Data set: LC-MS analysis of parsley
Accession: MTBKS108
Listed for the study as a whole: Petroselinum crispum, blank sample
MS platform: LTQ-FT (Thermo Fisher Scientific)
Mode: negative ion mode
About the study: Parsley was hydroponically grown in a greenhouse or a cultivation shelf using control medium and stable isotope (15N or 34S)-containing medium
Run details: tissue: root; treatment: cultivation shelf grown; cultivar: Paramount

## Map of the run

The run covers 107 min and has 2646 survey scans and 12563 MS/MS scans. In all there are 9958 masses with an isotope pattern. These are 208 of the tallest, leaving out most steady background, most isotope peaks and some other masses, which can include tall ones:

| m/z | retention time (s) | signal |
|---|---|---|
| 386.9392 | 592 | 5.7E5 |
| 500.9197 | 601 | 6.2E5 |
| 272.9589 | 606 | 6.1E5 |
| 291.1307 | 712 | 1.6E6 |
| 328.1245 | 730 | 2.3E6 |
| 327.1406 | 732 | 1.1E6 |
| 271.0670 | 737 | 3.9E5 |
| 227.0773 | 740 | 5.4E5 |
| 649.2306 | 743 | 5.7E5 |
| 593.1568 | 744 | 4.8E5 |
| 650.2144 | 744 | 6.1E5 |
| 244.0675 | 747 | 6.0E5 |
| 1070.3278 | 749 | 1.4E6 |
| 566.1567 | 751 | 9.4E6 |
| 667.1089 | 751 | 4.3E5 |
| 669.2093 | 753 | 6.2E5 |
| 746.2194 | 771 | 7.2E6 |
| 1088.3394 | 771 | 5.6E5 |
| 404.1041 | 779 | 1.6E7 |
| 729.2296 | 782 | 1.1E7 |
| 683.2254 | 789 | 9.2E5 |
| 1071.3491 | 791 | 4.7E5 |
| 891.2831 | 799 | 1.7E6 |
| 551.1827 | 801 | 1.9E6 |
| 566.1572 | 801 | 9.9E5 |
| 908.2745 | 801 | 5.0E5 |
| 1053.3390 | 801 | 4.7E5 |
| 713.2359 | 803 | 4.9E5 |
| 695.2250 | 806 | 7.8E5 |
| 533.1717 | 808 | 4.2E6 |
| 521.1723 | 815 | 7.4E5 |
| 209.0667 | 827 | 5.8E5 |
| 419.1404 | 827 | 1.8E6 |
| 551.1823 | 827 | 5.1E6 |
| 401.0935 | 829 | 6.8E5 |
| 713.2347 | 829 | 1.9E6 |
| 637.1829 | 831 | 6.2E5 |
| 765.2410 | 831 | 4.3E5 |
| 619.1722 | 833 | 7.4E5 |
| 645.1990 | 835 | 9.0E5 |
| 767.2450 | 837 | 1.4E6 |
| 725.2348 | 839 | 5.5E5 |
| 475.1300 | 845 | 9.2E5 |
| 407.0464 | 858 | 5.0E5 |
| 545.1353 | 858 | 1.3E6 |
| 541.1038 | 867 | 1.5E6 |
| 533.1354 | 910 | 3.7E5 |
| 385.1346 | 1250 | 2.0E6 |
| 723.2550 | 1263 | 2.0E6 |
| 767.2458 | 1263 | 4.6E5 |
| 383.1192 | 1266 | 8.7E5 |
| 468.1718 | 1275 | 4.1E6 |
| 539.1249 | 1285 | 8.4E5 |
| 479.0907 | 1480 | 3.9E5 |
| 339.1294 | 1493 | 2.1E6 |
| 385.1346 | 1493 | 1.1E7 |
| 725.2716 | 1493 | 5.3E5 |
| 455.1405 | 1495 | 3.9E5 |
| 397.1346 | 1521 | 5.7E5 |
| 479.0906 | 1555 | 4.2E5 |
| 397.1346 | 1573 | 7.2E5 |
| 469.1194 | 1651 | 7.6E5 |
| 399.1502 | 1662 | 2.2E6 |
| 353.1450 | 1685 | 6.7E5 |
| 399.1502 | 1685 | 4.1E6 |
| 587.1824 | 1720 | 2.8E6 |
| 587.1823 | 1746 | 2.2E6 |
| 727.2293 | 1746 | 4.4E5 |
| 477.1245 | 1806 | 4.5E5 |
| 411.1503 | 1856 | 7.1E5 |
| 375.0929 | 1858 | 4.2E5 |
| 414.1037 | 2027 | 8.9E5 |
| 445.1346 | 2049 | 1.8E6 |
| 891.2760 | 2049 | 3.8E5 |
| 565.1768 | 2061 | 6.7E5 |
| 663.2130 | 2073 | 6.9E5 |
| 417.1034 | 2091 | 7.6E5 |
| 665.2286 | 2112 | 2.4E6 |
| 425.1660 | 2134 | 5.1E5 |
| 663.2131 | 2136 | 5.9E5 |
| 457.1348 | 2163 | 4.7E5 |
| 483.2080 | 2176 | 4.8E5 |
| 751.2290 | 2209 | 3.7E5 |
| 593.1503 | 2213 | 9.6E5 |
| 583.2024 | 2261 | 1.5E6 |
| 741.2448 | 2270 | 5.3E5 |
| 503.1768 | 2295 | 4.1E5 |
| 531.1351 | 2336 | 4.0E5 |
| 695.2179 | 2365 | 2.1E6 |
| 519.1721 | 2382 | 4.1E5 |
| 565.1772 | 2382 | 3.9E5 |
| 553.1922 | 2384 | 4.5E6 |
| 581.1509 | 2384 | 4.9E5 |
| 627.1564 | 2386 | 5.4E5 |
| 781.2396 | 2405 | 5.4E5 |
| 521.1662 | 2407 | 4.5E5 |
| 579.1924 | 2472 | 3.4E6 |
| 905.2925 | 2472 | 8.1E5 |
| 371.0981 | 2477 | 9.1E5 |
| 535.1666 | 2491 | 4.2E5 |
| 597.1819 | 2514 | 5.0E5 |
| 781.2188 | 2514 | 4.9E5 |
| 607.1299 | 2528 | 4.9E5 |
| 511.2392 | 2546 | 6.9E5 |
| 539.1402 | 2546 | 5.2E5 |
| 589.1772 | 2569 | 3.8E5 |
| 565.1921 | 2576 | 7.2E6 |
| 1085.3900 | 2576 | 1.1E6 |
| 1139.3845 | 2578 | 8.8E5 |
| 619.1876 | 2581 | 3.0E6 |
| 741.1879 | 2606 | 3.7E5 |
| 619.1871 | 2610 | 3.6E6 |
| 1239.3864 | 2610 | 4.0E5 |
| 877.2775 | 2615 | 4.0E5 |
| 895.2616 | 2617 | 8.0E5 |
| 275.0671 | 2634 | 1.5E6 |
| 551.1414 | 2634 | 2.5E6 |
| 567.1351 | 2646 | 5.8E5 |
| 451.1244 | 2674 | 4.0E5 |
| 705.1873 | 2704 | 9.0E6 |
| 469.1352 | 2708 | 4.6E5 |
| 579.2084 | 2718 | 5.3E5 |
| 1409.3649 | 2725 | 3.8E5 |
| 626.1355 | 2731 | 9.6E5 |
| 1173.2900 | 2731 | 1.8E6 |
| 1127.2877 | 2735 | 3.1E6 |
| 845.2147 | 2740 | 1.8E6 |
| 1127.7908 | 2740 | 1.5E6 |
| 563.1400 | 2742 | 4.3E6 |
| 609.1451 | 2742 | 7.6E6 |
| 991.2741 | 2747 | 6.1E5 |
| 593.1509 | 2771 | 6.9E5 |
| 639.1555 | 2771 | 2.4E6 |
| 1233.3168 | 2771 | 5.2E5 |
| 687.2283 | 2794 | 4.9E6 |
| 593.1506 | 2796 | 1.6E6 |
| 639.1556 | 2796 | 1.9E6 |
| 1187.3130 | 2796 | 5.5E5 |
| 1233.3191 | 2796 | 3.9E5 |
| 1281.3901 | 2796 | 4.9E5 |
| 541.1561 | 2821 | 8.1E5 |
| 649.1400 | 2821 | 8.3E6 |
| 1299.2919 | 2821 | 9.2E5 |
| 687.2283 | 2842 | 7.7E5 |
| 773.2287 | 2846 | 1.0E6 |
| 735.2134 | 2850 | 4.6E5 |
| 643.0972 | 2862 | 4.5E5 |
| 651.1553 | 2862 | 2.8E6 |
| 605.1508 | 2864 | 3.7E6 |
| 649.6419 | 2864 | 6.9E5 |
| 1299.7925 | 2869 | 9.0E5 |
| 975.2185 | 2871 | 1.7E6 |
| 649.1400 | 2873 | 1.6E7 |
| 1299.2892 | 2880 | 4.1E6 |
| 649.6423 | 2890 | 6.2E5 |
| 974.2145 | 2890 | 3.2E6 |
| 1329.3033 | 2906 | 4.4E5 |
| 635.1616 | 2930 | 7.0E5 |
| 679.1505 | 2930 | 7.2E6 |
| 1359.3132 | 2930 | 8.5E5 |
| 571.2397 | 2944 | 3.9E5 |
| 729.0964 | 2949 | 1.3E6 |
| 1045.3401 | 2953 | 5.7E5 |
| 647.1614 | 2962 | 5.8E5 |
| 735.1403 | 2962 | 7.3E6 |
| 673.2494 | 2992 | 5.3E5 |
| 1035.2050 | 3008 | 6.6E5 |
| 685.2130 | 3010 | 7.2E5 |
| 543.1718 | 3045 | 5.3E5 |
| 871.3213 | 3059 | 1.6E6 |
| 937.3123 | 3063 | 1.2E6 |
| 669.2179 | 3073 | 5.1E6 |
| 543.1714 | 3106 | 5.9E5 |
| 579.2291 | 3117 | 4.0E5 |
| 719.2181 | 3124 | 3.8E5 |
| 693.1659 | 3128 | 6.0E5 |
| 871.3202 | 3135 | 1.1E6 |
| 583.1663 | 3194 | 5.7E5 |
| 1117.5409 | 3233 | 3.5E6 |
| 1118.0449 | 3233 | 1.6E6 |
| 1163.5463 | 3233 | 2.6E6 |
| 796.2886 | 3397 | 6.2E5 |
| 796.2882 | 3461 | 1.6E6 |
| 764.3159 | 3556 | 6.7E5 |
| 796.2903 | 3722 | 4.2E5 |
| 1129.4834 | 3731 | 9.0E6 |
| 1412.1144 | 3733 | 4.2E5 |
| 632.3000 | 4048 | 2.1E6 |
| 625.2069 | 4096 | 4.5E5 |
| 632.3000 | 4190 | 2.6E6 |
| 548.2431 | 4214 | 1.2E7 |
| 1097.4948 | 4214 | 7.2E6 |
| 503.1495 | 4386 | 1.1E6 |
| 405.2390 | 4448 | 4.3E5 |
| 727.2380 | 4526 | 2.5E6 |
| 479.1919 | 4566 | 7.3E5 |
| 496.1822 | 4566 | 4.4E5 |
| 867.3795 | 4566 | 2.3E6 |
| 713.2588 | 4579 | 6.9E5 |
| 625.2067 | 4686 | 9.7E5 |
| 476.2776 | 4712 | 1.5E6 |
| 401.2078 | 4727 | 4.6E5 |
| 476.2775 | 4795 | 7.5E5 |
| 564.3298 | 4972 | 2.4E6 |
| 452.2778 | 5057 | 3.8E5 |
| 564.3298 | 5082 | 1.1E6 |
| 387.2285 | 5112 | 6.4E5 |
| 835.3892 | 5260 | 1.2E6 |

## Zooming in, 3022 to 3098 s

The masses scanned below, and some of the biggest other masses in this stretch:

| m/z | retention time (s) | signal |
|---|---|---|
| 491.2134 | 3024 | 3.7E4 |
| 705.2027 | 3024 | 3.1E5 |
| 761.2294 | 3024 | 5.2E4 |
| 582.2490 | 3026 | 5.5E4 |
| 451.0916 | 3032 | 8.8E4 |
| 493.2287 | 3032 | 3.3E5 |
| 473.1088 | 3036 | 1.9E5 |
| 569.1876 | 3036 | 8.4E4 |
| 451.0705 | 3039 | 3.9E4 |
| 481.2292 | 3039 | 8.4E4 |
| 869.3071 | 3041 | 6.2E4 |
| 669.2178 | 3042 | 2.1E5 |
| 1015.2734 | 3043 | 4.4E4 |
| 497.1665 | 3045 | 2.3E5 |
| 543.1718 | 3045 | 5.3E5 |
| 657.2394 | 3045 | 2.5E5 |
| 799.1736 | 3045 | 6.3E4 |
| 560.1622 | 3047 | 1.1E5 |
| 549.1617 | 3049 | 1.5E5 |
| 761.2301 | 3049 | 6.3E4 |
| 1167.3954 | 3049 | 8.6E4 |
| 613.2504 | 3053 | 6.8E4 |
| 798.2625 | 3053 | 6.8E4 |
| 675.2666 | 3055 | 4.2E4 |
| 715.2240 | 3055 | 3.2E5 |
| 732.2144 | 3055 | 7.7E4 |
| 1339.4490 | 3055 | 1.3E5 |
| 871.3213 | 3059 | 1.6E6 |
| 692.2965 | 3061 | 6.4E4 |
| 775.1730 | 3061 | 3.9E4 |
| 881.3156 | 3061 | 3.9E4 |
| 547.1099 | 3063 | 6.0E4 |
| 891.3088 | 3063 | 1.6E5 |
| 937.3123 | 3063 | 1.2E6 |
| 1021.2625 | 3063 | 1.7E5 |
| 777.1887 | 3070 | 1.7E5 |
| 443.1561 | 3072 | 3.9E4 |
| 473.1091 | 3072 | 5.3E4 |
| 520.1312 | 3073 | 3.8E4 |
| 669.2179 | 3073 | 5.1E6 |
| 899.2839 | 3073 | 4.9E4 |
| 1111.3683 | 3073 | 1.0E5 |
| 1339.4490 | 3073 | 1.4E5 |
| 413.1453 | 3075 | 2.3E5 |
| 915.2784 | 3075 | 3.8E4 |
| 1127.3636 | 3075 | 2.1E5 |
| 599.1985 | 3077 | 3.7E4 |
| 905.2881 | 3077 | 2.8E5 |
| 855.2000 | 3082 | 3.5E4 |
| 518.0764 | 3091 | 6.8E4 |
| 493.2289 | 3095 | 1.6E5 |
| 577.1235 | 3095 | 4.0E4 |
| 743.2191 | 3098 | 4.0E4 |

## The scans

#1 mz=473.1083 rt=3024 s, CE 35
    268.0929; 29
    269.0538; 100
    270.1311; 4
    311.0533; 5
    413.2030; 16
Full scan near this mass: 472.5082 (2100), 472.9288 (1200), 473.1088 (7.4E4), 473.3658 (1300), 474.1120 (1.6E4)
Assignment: Ion formula C23H21O11-; adduct and structure open. A better scan would help confirm this.

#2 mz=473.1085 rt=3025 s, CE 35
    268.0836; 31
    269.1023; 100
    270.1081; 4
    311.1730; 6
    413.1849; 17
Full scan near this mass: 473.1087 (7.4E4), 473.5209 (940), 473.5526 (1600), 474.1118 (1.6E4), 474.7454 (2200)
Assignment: Ion formula C23H21O11-; adduct and structure open. A better scan would help confirm this.

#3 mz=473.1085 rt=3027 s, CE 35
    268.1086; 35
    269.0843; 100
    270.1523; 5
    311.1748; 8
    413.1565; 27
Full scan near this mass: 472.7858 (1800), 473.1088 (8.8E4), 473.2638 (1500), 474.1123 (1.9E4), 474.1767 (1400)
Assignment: Ion formula C23H21O11-; adduct and structure open. A better scan would help confirm this.

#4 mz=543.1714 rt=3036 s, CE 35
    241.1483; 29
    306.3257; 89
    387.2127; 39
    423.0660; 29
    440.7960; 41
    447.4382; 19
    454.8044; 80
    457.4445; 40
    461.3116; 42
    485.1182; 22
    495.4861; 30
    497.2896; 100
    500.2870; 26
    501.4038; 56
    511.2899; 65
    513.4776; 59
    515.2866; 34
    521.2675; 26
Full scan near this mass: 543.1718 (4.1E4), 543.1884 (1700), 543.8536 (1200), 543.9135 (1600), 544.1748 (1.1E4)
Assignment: Best ion formula, uncertain: C24H31O14-. Some main peaks are unassigned, so the spectrum may be mixed.

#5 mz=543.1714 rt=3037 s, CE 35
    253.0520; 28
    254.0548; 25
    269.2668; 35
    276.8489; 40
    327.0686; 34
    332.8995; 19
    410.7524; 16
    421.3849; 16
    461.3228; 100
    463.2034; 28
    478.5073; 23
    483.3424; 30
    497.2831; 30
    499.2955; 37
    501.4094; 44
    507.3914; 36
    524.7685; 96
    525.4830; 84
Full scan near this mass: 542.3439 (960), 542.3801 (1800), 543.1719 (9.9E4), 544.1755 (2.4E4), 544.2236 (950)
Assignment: Best ion formula, uncertain: C24H31O14-. Some main peaks are unassigned, so the spectrum may be mixed.

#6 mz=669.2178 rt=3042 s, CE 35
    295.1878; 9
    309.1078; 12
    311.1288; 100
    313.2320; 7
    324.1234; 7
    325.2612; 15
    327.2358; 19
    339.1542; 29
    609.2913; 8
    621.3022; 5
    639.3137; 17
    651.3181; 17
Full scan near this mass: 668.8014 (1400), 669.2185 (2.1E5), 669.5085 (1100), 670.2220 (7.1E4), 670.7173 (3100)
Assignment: Ion formula C34H37O14-; adduct and structure open. A better scan would help confirm this.

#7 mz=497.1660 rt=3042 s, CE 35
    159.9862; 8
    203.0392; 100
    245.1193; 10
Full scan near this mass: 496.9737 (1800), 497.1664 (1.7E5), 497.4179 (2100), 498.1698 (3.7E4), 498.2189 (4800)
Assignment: Elutes with scan 4, and together they fit one molecule, C23H30O12, as [M+HCOO]- there and [M-H]- here. That would make the ion C23H29O12-.

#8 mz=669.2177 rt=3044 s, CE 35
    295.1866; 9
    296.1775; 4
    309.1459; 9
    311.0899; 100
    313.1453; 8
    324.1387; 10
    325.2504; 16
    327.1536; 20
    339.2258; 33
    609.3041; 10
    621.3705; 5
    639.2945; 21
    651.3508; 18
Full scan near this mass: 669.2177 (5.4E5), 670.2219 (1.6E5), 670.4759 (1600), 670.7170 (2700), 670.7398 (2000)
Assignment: Ion formula C34H37O14-; adduct and structure open. A better scan would help confirm this. Some main peaks are unassigned, so the spectrum may be mixed.

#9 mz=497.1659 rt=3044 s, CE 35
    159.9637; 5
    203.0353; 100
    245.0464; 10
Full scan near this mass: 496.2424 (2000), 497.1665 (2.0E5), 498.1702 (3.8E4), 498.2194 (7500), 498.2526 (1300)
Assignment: Appears at about the same time as scan 4, and the two masses fit one molecule, C23H30O12, as [M+HCOO]- there and [M-H]- here. That would make the ion C23H29O12-.
Peak assignments: m/z 203.0353 C11H7O4-; m/z 245.0464 C13H9O5-

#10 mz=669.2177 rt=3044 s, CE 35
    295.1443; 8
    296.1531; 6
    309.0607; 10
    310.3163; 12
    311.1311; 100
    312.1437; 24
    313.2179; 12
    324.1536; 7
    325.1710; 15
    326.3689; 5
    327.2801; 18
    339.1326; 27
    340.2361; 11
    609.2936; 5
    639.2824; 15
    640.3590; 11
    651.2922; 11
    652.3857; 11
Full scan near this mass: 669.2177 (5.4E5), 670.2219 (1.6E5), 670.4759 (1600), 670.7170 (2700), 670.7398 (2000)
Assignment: Ion formula C34H37O14-; adduct and structure open. A better scan would help confirm this.

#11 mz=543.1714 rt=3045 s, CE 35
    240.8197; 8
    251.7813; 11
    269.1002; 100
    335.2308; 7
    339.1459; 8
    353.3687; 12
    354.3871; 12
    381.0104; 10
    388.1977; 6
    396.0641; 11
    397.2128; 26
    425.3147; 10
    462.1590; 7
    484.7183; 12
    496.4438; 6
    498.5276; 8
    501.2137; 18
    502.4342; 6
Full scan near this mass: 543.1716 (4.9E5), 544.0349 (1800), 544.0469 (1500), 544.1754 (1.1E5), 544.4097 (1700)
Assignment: Best ion formula, uncertain: C24H31O14-. Another ion of the same compound would help confirm this. Some main peaks are unassigned, so the spectrum may be mixed.

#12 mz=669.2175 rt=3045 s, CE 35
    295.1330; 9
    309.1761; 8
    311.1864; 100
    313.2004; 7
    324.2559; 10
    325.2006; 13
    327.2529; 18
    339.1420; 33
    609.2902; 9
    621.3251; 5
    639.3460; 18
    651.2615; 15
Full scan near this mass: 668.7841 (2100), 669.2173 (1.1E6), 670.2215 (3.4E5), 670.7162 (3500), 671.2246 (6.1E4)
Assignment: Ion C34H37O14-, likely [M-H]- of C34H38O14; structure open. A better scan would help confirm this.
Peak assignments: m/z 295.1330 C19H19O3-; m/z 311.1864 C17H27O5-; m/z 325.2006 C18H29O5-

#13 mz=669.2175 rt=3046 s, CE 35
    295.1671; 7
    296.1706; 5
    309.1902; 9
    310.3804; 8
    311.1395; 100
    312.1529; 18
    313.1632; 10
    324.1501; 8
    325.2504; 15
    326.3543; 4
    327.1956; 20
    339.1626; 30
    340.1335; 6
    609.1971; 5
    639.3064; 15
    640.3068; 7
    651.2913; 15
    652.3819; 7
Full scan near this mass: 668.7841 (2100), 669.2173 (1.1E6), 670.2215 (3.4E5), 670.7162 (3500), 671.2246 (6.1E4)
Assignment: Ion formula C34H37O14-; adduct and structure open. A better scan would help confirm this. Some main peaks are unassigned, so the spectrum may be mixed.

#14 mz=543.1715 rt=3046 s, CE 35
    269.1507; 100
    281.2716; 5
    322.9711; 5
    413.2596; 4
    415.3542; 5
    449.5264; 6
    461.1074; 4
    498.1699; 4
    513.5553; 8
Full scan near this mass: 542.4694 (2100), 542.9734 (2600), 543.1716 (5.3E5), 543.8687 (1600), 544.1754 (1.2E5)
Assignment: Best ion formula, uncertain: C24H31O14-. Another ion of the same compound would help confirm this. Some main peaks are unassigned, so the spectrum may be mixed.

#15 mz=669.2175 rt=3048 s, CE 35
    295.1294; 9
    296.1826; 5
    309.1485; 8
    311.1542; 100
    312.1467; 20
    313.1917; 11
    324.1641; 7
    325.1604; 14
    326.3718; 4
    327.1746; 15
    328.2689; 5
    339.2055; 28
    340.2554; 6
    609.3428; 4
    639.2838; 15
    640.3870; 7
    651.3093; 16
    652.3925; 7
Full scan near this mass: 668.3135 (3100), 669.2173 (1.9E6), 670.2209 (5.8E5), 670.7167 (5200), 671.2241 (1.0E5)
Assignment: Ion formula C34H37O14-; adduct and structure open. A better scan would help confirm this. Some main peaks are unassigned, so the spectrum may be mixed.

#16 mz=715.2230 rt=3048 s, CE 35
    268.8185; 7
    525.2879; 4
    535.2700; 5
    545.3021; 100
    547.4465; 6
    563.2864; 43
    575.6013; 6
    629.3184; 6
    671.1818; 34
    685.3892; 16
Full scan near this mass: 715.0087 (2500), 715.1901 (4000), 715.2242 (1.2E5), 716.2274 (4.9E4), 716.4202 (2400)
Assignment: Best ion formula, uncertain: C35H39O16-. Another ion of the same compound would help confirm this. Some main peaks are unassigned, so the spectrum may be mixed.

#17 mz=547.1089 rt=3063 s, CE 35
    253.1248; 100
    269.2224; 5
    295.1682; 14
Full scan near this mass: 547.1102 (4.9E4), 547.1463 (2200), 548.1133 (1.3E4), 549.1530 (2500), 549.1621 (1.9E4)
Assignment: Ion formula C25H23O14-; adduct and structure open. A better scan would help confirm this.

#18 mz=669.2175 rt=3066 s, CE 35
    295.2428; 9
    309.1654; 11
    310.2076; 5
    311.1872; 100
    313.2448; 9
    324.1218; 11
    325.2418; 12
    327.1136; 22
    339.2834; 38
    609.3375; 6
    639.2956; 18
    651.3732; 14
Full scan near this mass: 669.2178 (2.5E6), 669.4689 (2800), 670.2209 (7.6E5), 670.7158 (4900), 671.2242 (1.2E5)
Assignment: Ion C34H37O14-, likely [M-H]- of C34H38O14; structure open. A better scan would help confirm this.
Peak assignments: m/z 295.2428 C22H31-; m/z 309.1654 C24H21-; m/z 311.1872 C17H27O5-; m/z 324.1218 C16H20O7-•

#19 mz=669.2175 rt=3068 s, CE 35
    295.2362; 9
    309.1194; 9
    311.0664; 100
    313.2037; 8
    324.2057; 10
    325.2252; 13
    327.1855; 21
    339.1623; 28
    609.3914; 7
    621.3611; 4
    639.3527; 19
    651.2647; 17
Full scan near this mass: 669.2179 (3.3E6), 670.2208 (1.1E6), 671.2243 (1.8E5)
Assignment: Ion formula C34H37O14-; adduct and structure open. A better scan would help confirm this. Some main peaks are unassigned, so the spectrum may be mixed.

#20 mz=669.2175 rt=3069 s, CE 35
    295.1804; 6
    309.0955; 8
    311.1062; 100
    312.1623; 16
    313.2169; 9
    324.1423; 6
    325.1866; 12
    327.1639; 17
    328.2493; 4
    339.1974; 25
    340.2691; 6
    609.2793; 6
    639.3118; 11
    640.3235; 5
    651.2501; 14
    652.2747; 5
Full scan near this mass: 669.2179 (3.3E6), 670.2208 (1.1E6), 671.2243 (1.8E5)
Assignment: Ion formula C34H37O14-; adduct and structure open. A better scan would help confirm this.

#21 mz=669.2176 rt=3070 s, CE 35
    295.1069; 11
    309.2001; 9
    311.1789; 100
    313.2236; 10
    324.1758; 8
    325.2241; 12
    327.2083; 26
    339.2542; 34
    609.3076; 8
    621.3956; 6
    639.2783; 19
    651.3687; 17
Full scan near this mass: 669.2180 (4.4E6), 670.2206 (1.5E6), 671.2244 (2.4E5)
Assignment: Ion formula C34H37O14-; adduct and structure open. A better scan would help confirm this.

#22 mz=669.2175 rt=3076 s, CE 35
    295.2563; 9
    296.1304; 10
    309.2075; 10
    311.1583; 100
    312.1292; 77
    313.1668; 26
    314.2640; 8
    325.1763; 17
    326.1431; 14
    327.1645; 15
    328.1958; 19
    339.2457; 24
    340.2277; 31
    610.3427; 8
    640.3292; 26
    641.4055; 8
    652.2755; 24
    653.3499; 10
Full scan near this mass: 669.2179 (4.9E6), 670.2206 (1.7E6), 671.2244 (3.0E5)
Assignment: Ion formula C34H37O14-; adduct and structure open. A better scan would help confirm this. Some main peaks are unassigned, so the spectrum may be mixed.

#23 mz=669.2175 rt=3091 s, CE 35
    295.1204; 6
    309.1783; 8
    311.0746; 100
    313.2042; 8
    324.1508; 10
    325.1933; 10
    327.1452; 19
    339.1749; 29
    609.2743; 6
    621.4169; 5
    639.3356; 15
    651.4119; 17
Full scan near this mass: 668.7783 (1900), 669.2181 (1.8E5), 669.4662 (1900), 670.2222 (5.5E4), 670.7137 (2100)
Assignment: Ion formula C34H37O14-; adduct and structure open. A better scan would help confirm this.

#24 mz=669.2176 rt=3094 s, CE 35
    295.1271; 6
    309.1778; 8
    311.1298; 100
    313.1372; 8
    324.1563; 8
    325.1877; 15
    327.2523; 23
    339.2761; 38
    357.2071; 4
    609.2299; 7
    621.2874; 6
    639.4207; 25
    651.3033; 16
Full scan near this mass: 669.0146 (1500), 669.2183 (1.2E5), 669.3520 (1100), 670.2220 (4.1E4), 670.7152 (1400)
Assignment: Ion formula C34H37O14-; adduct and structure open. A better scan would help confirm this.

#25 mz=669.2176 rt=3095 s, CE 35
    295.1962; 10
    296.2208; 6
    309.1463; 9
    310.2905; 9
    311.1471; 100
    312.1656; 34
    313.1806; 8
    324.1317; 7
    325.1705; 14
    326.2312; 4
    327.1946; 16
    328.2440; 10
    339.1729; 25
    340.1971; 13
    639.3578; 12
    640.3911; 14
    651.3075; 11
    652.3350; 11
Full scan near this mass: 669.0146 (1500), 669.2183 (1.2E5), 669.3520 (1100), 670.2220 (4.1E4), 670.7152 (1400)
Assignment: Ion formula C34H37O14-; adduct and structure open. A better scan would help confirm this.

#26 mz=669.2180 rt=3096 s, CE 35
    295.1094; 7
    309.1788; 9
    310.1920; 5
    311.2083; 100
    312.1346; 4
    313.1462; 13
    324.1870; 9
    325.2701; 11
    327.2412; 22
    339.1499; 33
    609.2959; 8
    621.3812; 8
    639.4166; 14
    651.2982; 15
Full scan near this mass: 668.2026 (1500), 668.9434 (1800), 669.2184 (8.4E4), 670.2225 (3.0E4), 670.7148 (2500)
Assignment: Ion formula C34H37O14-; adduct and structure open. A better scan would help confirm this.

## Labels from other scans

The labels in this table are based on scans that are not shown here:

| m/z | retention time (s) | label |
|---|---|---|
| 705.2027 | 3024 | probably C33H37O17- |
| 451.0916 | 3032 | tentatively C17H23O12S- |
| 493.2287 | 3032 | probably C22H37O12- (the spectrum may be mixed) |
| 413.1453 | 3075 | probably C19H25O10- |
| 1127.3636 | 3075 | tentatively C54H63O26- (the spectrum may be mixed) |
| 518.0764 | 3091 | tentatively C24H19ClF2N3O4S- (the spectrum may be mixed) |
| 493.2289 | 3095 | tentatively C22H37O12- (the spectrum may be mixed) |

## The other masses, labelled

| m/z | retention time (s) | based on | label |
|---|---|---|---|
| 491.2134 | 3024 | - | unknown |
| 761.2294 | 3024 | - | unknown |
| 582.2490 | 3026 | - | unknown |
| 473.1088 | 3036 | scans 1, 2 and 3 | probably C23H21O11- |
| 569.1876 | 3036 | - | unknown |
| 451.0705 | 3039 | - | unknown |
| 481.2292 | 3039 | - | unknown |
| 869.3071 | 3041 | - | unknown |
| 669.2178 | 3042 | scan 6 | probably C34H37O14- |
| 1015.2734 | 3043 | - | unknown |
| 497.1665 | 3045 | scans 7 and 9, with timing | probably [M-H]- of the molecule that gives 543.1718 (tentatively C23H30O12) |
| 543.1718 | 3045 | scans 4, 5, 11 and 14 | tentatively C24H31O14- (the spectrum may be mixed), which with 497.1665 and 560.1622 fits [M+HCOO]- of C23H30O12 |
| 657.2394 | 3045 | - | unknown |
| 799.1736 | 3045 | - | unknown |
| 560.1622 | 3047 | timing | probably [M+NO3]- of the molecule that gives 543.1718 (tentatively C23H30O12) |
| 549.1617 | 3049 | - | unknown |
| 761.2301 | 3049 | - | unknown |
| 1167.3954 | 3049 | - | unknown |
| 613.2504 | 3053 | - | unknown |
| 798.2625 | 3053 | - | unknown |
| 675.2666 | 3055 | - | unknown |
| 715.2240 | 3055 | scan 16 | tentatively C35H39O16- (the spectrum may be mixed), which with 732.2144 and 1339.4490 fits [M+HCOO]- of C34H38O14 |
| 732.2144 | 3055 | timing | probably [M+NO3]- of the molecule that gives 715.2240 (tentatively C34H38O14) |
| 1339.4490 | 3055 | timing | probably [2M-H]- of the molecule that gives 715.2240 (tentatively C34H38O14) |
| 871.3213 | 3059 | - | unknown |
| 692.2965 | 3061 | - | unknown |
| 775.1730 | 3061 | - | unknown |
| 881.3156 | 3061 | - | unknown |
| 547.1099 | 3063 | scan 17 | probably C25H23O14- |
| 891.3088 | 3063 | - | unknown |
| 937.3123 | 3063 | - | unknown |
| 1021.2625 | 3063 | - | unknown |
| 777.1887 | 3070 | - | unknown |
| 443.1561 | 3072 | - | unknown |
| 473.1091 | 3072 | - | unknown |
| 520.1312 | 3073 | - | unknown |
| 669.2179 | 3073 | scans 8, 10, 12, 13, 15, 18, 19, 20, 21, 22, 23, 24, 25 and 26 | probably C34H38O14 [M-H]- |
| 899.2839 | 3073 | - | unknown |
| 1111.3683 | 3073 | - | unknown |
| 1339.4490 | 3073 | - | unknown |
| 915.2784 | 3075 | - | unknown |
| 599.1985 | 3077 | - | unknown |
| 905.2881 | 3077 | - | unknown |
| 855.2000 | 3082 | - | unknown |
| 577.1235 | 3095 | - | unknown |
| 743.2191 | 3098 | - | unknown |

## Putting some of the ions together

- At 3045 s, 3 masses probably come from one molecule, C23H30O12: 543.1718 [M+HCOO]-, 497.1665 [M-H]- and 560.1622 [M+NO3]-.
- At 3055 s, 3 masses probably come from one molecule, C34H38O14: 715.2240 [M+HCOO]-, 732.2144 [M+NO3]- and 1339.4490 [2M-H]-.